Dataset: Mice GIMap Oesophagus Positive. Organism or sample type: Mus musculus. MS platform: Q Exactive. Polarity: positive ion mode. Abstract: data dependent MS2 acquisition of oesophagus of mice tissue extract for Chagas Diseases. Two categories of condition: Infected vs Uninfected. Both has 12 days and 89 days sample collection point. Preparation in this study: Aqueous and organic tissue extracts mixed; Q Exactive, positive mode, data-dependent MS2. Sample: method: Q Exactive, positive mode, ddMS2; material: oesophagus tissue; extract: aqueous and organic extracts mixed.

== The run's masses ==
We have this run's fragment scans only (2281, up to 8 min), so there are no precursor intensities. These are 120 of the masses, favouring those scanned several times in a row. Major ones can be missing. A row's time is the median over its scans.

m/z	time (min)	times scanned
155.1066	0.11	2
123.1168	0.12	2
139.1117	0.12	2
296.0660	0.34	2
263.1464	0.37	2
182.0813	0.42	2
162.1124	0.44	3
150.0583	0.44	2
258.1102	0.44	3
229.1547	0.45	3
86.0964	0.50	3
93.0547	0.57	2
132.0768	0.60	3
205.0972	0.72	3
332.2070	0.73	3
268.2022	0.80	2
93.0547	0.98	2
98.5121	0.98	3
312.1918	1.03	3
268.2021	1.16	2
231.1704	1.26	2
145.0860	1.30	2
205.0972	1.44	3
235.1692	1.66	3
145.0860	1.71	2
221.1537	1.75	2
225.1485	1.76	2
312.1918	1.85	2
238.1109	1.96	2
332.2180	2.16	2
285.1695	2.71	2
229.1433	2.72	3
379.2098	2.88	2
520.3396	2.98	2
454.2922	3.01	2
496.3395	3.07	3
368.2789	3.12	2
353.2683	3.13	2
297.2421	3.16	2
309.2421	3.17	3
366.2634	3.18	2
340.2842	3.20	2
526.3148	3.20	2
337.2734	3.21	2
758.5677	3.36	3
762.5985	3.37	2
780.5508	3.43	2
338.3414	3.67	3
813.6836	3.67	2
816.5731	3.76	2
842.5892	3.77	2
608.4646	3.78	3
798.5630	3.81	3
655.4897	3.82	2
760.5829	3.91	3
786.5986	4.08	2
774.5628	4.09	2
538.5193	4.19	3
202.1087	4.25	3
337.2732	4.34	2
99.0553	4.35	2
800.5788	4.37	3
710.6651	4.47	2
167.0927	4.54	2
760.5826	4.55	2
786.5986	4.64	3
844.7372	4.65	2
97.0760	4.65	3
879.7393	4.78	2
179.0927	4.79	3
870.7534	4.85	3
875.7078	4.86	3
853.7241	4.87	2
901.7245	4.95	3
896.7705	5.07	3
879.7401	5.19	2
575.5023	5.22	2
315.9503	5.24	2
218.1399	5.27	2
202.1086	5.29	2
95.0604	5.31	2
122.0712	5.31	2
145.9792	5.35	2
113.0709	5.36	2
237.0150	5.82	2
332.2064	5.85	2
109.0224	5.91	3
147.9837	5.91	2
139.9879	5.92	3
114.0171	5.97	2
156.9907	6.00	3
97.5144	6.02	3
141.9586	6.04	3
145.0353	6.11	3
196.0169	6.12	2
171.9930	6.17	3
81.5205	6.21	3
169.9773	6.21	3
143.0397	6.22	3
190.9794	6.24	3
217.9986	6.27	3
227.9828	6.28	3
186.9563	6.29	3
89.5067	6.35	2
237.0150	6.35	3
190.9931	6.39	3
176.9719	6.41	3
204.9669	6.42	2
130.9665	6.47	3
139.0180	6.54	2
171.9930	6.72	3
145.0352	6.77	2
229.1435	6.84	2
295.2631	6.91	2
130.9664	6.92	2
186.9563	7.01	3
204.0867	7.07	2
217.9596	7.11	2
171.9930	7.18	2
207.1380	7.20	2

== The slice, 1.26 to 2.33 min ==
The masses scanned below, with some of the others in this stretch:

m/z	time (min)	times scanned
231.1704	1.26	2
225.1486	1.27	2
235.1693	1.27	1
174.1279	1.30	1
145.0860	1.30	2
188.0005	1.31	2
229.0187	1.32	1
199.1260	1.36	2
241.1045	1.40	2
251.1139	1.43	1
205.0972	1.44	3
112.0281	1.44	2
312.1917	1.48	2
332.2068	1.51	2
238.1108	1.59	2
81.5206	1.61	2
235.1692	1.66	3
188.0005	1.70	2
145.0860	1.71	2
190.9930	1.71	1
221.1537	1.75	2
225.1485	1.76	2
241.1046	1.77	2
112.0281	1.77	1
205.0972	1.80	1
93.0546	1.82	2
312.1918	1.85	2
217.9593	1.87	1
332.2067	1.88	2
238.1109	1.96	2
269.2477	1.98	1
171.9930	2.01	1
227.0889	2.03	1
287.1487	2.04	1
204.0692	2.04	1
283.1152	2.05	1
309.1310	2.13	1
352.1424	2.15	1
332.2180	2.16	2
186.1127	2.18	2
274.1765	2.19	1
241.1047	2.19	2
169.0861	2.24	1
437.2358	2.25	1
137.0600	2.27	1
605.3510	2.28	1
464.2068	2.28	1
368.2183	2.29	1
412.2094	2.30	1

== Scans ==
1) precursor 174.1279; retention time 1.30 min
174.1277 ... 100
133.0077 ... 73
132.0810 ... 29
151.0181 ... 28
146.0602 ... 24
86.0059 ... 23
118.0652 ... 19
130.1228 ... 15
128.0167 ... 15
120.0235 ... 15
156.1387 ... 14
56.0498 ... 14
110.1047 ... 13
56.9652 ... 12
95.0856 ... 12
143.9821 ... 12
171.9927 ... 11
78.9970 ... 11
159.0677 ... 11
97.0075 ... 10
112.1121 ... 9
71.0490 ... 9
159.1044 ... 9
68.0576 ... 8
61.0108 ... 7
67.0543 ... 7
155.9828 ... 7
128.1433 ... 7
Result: Tentative composition C12H16N+. Much of the strong signal is not assigned to this ion.

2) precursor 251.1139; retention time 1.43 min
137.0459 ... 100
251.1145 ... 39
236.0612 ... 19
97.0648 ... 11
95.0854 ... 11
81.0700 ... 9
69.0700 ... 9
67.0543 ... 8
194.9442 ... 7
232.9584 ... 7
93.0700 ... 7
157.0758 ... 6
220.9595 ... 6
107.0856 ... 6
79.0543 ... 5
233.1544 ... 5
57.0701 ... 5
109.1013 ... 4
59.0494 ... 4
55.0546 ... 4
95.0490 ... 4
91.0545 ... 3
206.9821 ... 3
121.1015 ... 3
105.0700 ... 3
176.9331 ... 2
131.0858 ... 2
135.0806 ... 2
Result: Ion C11H15N4O3+, likely [M+H]+ of C11H14N4O3; structure open.
Peak formulas, by exact mass:
  55.0546: C4H7+
  57.0701: C4H9+
  59.0494: C3H7O+
  67.0543: C5H7+
  69.0700: C5H9+
  79.0543: C6H7+
  81.0700: C6H9+
  93.0700: C7H9+
  95.0854: C7H11+
  97.0648: C6H9O+
  107.0856: C8H11+
  109.1013: C8H13+
  137.0459: C5H5N4O+
  157.0758: C10H9N2+
  251.1145: C11H15N4O3+ precursor

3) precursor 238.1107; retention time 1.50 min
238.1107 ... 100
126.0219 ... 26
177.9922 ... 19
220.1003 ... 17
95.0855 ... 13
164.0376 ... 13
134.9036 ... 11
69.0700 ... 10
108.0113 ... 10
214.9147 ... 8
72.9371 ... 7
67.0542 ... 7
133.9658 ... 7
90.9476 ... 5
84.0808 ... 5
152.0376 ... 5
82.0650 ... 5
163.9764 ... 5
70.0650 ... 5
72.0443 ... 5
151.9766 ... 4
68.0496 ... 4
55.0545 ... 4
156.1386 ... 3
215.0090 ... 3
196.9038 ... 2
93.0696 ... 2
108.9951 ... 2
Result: Tentative composition C9H20NO4S+. This spectrum alone may not be enough to confirm it.
Peak formulas, by exact mass:
  55.0545: C4H7+
  67.0542: C5H7+
  68.0496: C4H6N+
  69.0700: C5H9+
  70.0650: C4H8N+
  72.0443: C3H6NO+
  82.0650: C5H8N+
  84.0808: C5H10N+
  93.0696: C7H9+
  95.0855: C7H11+
  108.0113: C2H6NO2S+
  108.9951: C2H5O3S+
  126.0219: C2H8NO3S+
  152.0376: C4H10NO3S+
  156.1386: C9H18NO+
  164.0376: C5H10NO3S+
  220.1003: C9H18NO3S+
  238.1107: C9H20NO4S+ precursor

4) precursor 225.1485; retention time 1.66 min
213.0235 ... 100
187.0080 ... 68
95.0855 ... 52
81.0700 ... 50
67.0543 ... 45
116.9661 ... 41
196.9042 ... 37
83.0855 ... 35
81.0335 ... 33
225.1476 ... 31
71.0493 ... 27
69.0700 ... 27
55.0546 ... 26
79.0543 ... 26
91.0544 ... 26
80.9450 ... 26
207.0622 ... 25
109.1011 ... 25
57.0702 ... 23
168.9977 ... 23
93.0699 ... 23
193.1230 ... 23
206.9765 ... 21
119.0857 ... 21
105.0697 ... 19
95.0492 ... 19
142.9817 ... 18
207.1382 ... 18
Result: Ion C13H21O3+, likely [M+H]+ of C13H20O3; structure open.
Peak formulas, by exact mass:
  55.0546: C4H7+
  57.0702: C4H9+
  67.0543: C5H7+
  69.0700: C5H9+
  71.0493: C4H7O+
  79.0543: C6H7+
  81.0335: C5H5O+
  81.0700: C6H9+
  83.0855: C6H11+
  91.0544: C7H7+
  93.0699: C7H9+
  95.0492: C6H7O+
  95.0855: C7H11+
  105.0697: C8H9+
  109.1011: C8H13+
  119.0857: C9H11+
  193.1230: C12H17O2+
  207.1382: C13H19O2+
  225.1476: C13H21O3+ precursor

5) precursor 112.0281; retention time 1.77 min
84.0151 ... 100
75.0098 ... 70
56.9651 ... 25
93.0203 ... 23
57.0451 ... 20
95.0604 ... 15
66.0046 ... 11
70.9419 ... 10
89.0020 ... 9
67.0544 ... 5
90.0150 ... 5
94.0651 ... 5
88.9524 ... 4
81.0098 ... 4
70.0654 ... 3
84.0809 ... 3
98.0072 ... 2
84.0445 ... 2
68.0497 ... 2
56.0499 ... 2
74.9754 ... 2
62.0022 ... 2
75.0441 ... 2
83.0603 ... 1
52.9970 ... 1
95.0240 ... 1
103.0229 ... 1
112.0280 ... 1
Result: Not annotated.

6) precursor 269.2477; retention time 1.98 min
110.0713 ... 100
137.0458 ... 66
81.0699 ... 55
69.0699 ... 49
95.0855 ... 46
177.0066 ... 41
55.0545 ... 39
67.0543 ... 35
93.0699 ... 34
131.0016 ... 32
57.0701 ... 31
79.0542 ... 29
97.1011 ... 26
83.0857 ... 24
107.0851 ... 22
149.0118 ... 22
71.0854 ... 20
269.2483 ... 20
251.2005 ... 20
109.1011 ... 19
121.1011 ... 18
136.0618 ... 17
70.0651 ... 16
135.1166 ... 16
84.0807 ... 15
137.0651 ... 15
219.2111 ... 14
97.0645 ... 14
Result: Fragments with one fitting formula: 109.1011 C8H13+, 97.1011 C7H13+, 97.0645 C6H9O+, 95.0855 C7H11+, 83.0857 C6H11+, 81.0699 C6H9+, 71.0854 C5H11+, 69.0699 C5H9+, 67.0543 C5H7+, 57.0701 C4H9+, 55.0545 C4H7+.

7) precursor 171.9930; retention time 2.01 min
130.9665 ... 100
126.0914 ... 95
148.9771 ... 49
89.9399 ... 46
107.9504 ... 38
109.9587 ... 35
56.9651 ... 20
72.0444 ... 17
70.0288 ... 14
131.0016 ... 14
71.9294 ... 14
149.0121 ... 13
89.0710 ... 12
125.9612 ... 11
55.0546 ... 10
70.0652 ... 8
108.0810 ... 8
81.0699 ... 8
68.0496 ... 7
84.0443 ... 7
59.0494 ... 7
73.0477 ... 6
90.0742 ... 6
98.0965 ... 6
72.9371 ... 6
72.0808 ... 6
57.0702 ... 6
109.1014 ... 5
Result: Likely iron adduct ion: FeC4H8N2O2+.

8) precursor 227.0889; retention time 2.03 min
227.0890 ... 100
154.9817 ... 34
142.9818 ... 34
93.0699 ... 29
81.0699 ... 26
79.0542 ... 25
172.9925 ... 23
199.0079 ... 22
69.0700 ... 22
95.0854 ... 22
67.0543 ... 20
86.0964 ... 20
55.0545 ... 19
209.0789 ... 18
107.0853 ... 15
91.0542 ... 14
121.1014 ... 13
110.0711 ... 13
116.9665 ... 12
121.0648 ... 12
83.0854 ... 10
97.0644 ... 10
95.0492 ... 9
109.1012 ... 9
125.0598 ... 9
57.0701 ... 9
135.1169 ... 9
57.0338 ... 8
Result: Mass differences fit H2O to 209.0789. Fragments with one fitting formula: 110.0711 C5H8N3+, 97.0644 C6H9O+, 95.0854 C7H11+, 91.0542 C7H7+, 83.0854 C6H11+, 81.0699 C6H9+, 69.0700 C5H9+, 67.0543 C5H7+, 57.0701 C4H9+, 57.0338 C3H5O+, 55.0545 C4H7+.

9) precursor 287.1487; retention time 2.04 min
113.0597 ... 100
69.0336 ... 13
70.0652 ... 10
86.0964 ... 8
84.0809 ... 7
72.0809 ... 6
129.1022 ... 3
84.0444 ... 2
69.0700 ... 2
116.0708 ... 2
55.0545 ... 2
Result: Fragments with one fitting formula: 113.0597 C6H9O2+, 86.0964 C5H12N+, 84.0809 C5H10N+, 72.0809 C4H10N+, 70.0652 C4H8N+, 69.0336 C4H5O+.

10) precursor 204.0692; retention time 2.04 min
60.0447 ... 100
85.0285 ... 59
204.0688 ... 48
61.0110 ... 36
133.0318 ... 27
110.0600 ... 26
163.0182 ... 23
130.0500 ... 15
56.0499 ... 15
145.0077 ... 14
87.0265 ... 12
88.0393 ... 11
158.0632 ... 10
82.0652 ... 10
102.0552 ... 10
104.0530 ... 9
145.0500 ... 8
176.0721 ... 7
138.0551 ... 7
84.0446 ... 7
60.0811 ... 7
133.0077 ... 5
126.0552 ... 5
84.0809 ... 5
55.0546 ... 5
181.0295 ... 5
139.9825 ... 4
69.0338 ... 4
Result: Ion C8H14NO3S+, likely [M+H]+ of C8H13NO3S; structure open.
Peak formulas, by exact mass:
  55.0546: C4H7+
  56.0499: C3H6N+
  60.0447: C2H6NO+
  60.0811: C3H10N+
  61.0110: C2H5S+
  69.0338: C4H5O+
  82.0652: C5H8N+
  84.0446: C4H6NO+
  84.0809: C5H10N+
  85.0285: C4H5O2+
  87.0265: C4H7S+
  88.0393: C3H6NO2+
  102.0552: C4H8NO2+
  104.0530: C4H10NS+
  110.0600: C6H8NO+
  126.0552: C6H8NO2+
  130.0500: C5H8NO3+
  133.0318: C5H9O2S+
  138.0551: C7H8NO2+
  158.0632: C7H12NOS+
  204.0688: C8H14NO3S+ precursor

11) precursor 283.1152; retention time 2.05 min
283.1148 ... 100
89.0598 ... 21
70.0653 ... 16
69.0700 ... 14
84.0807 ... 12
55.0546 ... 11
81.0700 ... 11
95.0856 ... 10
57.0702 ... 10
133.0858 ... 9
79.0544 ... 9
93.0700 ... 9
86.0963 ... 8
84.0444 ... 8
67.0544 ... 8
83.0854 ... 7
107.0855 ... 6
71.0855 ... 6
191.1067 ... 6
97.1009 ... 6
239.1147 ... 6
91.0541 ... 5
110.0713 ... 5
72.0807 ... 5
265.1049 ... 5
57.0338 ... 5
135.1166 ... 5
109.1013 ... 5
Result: Formula candidates: C10H15N6O4+, score 0.81. The first would be C10H14N6O4 as [M+H]+. Assuming C10H15N6O4+: fragments: 265.1049 C10H13N6O3+, 133.0858 C6H13O3+, 110.0713 C5H8N3+, 89.0598 C4H9O2+, 86.0963 C5H12N+, 84.0807 C5H10N+, 84.0444 C4H6NO+, 83.0854 C6H11+, 81.0700 C6H9+, 79.0544 C6H7+, 72.0807 C4H10N+, 71.0855 C5H11+, 70.0653 C4H8N+, 69.0700 C5H9+, 67.0544 C5H7+, 57.0702 C4H9+, 57.0338 C3H5O+, 55.0546 C4H7+. Mass differences fit H2O to 265.1049.

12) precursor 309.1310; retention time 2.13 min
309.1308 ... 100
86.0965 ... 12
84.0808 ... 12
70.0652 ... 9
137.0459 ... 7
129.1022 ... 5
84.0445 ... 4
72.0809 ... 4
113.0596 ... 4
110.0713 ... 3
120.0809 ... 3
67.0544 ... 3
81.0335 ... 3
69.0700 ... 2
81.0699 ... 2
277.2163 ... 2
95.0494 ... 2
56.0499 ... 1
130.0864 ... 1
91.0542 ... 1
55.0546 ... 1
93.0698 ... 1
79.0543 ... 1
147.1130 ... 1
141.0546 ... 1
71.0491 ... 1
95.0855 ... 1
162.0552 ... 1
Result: Formula candidates: C12H17N6O4+, score 0.14. Fragments with one fitting formula: 147.1130 C6H15N2O2+, 141.0546 C7H9O3+, 137.0459 C5H5N4O+, 130.0864 C6H12NO2+, 129.1022 C6H13N2O+, 120.0809 C8H10N+, 113.0596 C6H9O2+, 110.0713 C5H8N3+, 95.0855 C7H11+, 95.0494 C6H7O+, 93.0698 C7H9+, 91.0542 C7H7+, 86.0965 C5H12N+, 84.0808 C5H10N+, 84.0445 C4H6NO+, 81.0699 C6H9+, 81.0335 C5H5O+, 79.0543 C6H7+, 72.0809 C4H10N+, 71.0491 C4H7O+, 70.0652 C4H8N+, 69.0700 C5H9+, 67.0544 C5H7+, 56.0499 C3H6N+, 55.0546 C4H7+.

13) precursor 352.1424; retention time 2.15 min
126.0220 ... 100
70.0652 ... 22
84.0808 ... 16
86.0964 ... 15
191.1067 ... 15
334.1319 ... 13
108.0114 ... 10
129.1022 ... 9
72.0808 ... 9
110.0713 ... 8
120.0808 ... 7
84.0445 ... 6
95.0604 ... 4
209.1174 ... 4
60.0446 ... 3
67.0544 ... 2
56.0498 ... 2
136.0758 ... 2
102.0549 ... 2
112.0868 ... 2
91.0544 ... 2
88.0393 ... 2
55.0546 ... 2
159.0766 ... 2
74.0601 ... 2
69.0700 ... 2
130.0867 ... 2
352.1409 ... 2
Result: Mass differences fit H2O to 334.1319. Fragments with one fitting formula: 129.1022 C6H13N2O+, 120.0808 C8H10N+, 110.0713 C5H8N3+, 86.0964 C5H12N+, 84.0808 C5H10N+, 84.0445 C4H6NO+, 72.0808 C4H10N+, 70.0652 C4H8N+.

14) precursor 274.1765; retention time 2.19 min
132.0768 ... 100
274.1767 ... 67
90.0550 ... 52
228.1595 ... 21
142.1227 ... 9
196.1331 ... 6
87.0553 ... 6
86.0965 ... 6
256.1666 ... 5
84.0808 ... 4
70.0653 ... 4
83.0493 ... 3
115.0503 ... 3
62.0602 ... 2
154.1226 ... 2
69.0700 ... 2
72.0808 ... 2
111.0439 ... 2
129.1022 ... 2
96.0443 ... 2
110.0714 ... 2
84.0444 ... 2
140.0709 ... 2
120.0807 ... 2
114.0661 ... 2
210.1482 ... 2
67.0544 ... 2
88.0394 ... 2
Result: Formula candidates: C12H24N3O4+, score 0.82. The first would be C12H23N3O4 as [M+H]+. Assuming C12H24N3O4+: assigned ions: 196.1331 C11H18NO2+, 142.1227 C8H16NO+, 132.0768 C4H10N3O2+, 90.0550 C3H8NO2+, 87.0553 C3H7N2O+, 86.0965 C5H12N+, 84.0808 C5H10N+, 70.0653 C4H8N+.

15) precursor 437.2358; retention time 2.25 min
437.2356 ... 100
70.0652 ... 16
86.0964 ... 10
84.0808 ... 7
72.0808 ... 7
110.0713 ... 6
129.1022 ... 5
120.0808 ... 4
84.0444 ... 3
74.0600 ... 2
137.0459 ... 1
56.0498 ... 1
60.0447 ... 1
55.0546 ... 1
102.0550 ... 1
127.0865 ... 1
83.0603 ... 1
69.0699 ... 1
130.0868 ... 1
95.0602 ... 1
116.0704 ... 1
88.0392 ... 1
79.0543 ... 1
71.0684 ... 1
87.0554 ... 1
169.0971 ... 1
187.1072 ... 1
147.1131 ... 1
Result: Fragments with one fitting formula: 137.0459 C5H5N4O+, 130.0868 C6H12NO2+, 129.1022 C6H13N2O+, 127.0865 C6H11N2O+, 120.0808 C8H10N+, 110.0713 C5H8N3+, 102.0550 C4H8NO2+, 86.0964 C5H12N+, 84.0808 C5H10N+, 84.0444 C4H6NO+, 83.0603 C4H7N2+, 74.0600 C3H8NO+, 72.0808 C4H10N+, 70.0652 C4H8N+, 69.0699 C5H9+, 60.0447 C2H6NO+, 56.0498 C3H6N+, 55.0546 C4H7+.

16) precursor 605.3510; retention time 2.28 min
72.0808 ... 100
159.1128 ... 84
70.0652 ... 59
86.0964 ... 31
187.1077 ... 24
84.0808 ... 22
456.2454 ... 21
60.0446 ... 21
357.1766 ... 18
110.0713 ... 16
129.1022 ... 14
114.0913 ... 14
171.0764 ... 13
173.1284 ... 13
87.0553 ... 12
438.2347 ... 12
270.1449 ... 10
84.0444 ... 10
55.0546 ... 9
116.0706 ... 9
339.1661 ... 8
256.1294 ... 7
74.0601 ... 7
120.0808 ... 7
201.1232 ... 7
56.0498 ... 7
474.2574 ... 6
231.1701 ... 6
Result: Ion C26H49N6O10+, likely [M+H]+ of C26H48N6O10; structure open.
Peak formulas, by exact mass:
  55.0546: C4H7+
  56.0498: C3H6N+
  60.0446: C2H6NO+
  70.0652: C4H8N+
  72.0808: C4H10N+
  74.0601: C3H8NO+
  84.0444: C4H6NO+
  84.0808: C5H10N+
  86.0964: C5H12N+
  87.0553: C3H7N2O+
  110.0713: C5H8N3+
  114.0913: C6H12NO+
  116.0706: C5H10NO2+
  120.0808: C8H10N+
  129.1022: C6H13N2O+
  159.1128: C7H15N2O2+
  171.0764: C7H11N2O3+
  173.1284: C8H17N2O2+
  187.1077: C8H15N2O3+
  201.1232: C9H17N2O3+
  231.1701: C11H23N2O3+
  256.1294: C11H18N3O4+
  270.1449: C12H20N3O4+
  438.2347: C19H36NO10+
  456.2454: C20H34N5O7+

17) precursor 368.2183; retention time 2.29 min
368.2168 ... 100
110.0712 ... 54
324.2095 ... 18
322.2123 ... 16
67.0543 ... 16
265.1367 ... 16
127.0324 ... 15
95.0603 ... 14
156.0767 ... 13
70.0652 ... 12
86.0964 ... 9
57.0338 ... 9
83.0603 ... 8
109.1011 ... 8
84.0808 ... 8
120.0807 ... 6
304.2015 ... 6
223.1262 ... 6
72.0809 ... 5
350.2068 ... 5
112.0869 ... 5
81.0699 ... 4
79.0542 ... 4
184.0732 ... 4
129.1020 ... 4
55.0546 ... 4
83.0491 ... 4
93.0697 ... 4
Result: Ion C18H30N3O5+, likely [M+H]+ of C18H29N3O5; structure open. Class: Carboxylic acids and derivatives.
Peak formulas, by exact mass:
  55.0546: C4H7+
  57.0338: C3H5O+
  67.0543: C5H7+
  70.0652: C4H8N+
  72.0809: C4H10N+
  79.0542: C6H7+
  81.0699: C6H9+
  83.0491: C5H7O+
  83.0603: C4H7N2+
  84.0808: C5H10N+
  86.0964: C5H12N+
  93.0697: C7H9+
  95.0603: C5H7N2+
  109.1011: C8H13+
  110.0712: C5H8N3+
  112.0869: C5H10N3+
  120.0807: C8H10N+
  129.1020: C6H13N2O+
  156.0767: C6H10N3O2+
  304.2015: C17H26N3O2+
  322.2123: C17H28N3O3+
  350.2068: C18H28N3O4+
  368.2168: C18H30N3O5+ precursor
Possible structures for C18H29N3O5 [M+H]+ (probability):
  O=C(O)CCCCCCCCCCC(=O)NC(Cc1cnc[nH]1)C(=O)O (in silico): 0.12
  CC(C)C(O)CC1CCC(C(C)C(=O)NC(Cc2cnc[nH]2)C(=O)O)O1 (in silico): 0.03
  something else: 0.85

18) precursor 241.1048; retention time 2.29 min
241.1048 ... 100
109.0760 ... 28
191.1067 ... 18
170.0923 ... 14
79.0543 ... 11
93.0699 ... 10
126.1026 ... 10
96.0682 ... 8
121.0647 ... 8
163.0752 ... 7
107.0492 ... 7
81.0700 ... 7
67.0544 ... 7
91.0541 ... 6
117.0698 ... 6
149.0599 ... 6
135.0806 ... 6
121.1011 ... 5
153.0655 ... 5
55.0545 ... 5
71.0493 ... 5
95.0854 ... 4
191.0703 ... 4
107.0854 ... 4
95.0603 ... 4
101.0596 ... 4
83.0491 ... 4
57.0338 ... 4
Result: Tentative composition C10H18NaO5+. A better scan would help confirm this.
Peak formulas, by exact mass:
  55.0545: C4H7+
  57.0338: C3H5O+
  67.0544: C5H7+
  71.0493: C4H7O+
  79.0543: C6H7+
  81.0700: C6H9+
  83.0491: C5H7O+
  91.0541: C7H7+
  93.0699: C7H9+
  95.0854: C7H11+
  101.0596: C5H9O2+
  107.0492: C7H7O+
  107.0854: C8H11+
  117.0698: C9H9+
  121.0647: C8H9O+
  121.1011: C9H13+
  135.0806: C9H11O+
  149.0599: C9H9O2+
  163.0752: C10H11O2+
  241.1048: C10H18NaO5+ precursor

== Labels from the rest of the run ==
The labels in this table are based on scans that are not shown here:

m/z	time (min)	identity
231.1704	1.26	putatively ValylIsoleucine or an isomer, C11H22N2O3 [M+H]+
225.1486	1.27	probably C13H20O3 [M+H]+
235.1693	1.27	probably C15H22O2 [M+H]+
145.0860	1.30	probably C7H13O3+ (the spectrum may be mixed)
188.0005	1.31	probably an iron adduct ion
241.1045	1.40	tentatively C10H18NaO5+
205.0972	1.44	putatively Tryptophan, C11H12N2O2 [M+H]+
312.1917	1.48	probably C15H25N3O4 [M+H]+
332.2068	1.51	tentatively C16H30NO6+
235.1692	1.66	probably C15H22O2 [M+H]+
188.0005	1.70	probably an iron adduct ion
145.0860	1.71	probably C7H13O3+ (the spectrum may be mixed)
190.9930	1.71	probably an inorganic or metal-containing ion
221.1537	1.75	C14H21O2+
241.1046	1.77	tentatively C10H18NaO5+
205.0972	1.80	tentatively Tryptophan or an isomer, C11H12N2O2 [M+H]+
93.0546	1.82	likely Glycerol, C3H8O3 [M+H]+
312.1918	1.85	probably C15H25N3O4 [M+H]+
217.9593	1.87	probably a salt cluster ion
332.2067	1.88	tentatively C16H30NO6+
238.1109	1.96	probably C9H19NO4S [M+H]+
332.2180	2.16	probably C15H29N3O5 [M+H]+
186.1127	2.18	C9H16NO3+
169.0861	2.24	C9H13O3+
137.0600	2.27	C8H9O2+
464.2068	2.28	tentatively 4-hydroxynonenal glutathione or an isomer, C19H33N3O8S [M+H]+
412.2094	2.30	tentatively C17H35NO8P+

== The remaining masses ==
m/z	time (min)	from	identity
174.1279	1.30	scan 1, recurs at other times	tentatively C12H16N+ (the spectrum may be mixed) (perhaps background, or a peak's tail)
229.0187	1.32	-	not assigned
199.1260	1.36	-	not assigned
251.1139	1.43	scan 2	probably C11H14N4O3 [M+H]+
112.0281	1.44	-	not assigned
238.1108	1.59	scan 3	tentatively C9H20NO4S+
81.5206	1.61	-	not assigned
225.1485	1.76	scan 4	probably C13H20O3 [M+H]+
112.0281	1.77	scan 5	not assigned
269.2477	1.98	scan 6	not assigned
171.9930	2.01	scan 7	probably an iron adduct ion
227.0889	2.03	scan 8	not assigned
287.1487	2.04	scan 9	not assigned
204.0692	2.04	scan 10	probably C8H13NO3S [M+H]+
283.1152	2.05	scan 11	not assigned
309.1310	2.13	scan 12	not assigned
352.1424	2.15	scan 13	not assigned
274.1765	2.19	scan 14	not assigned
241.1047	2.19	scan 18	tentatively C10H18NaO5+
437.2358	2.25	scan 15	not assigned
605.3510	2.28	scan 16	probably C26H48N6O10 [M+H]+
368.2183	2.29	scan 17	probably C18H29N3O5 [M+H]+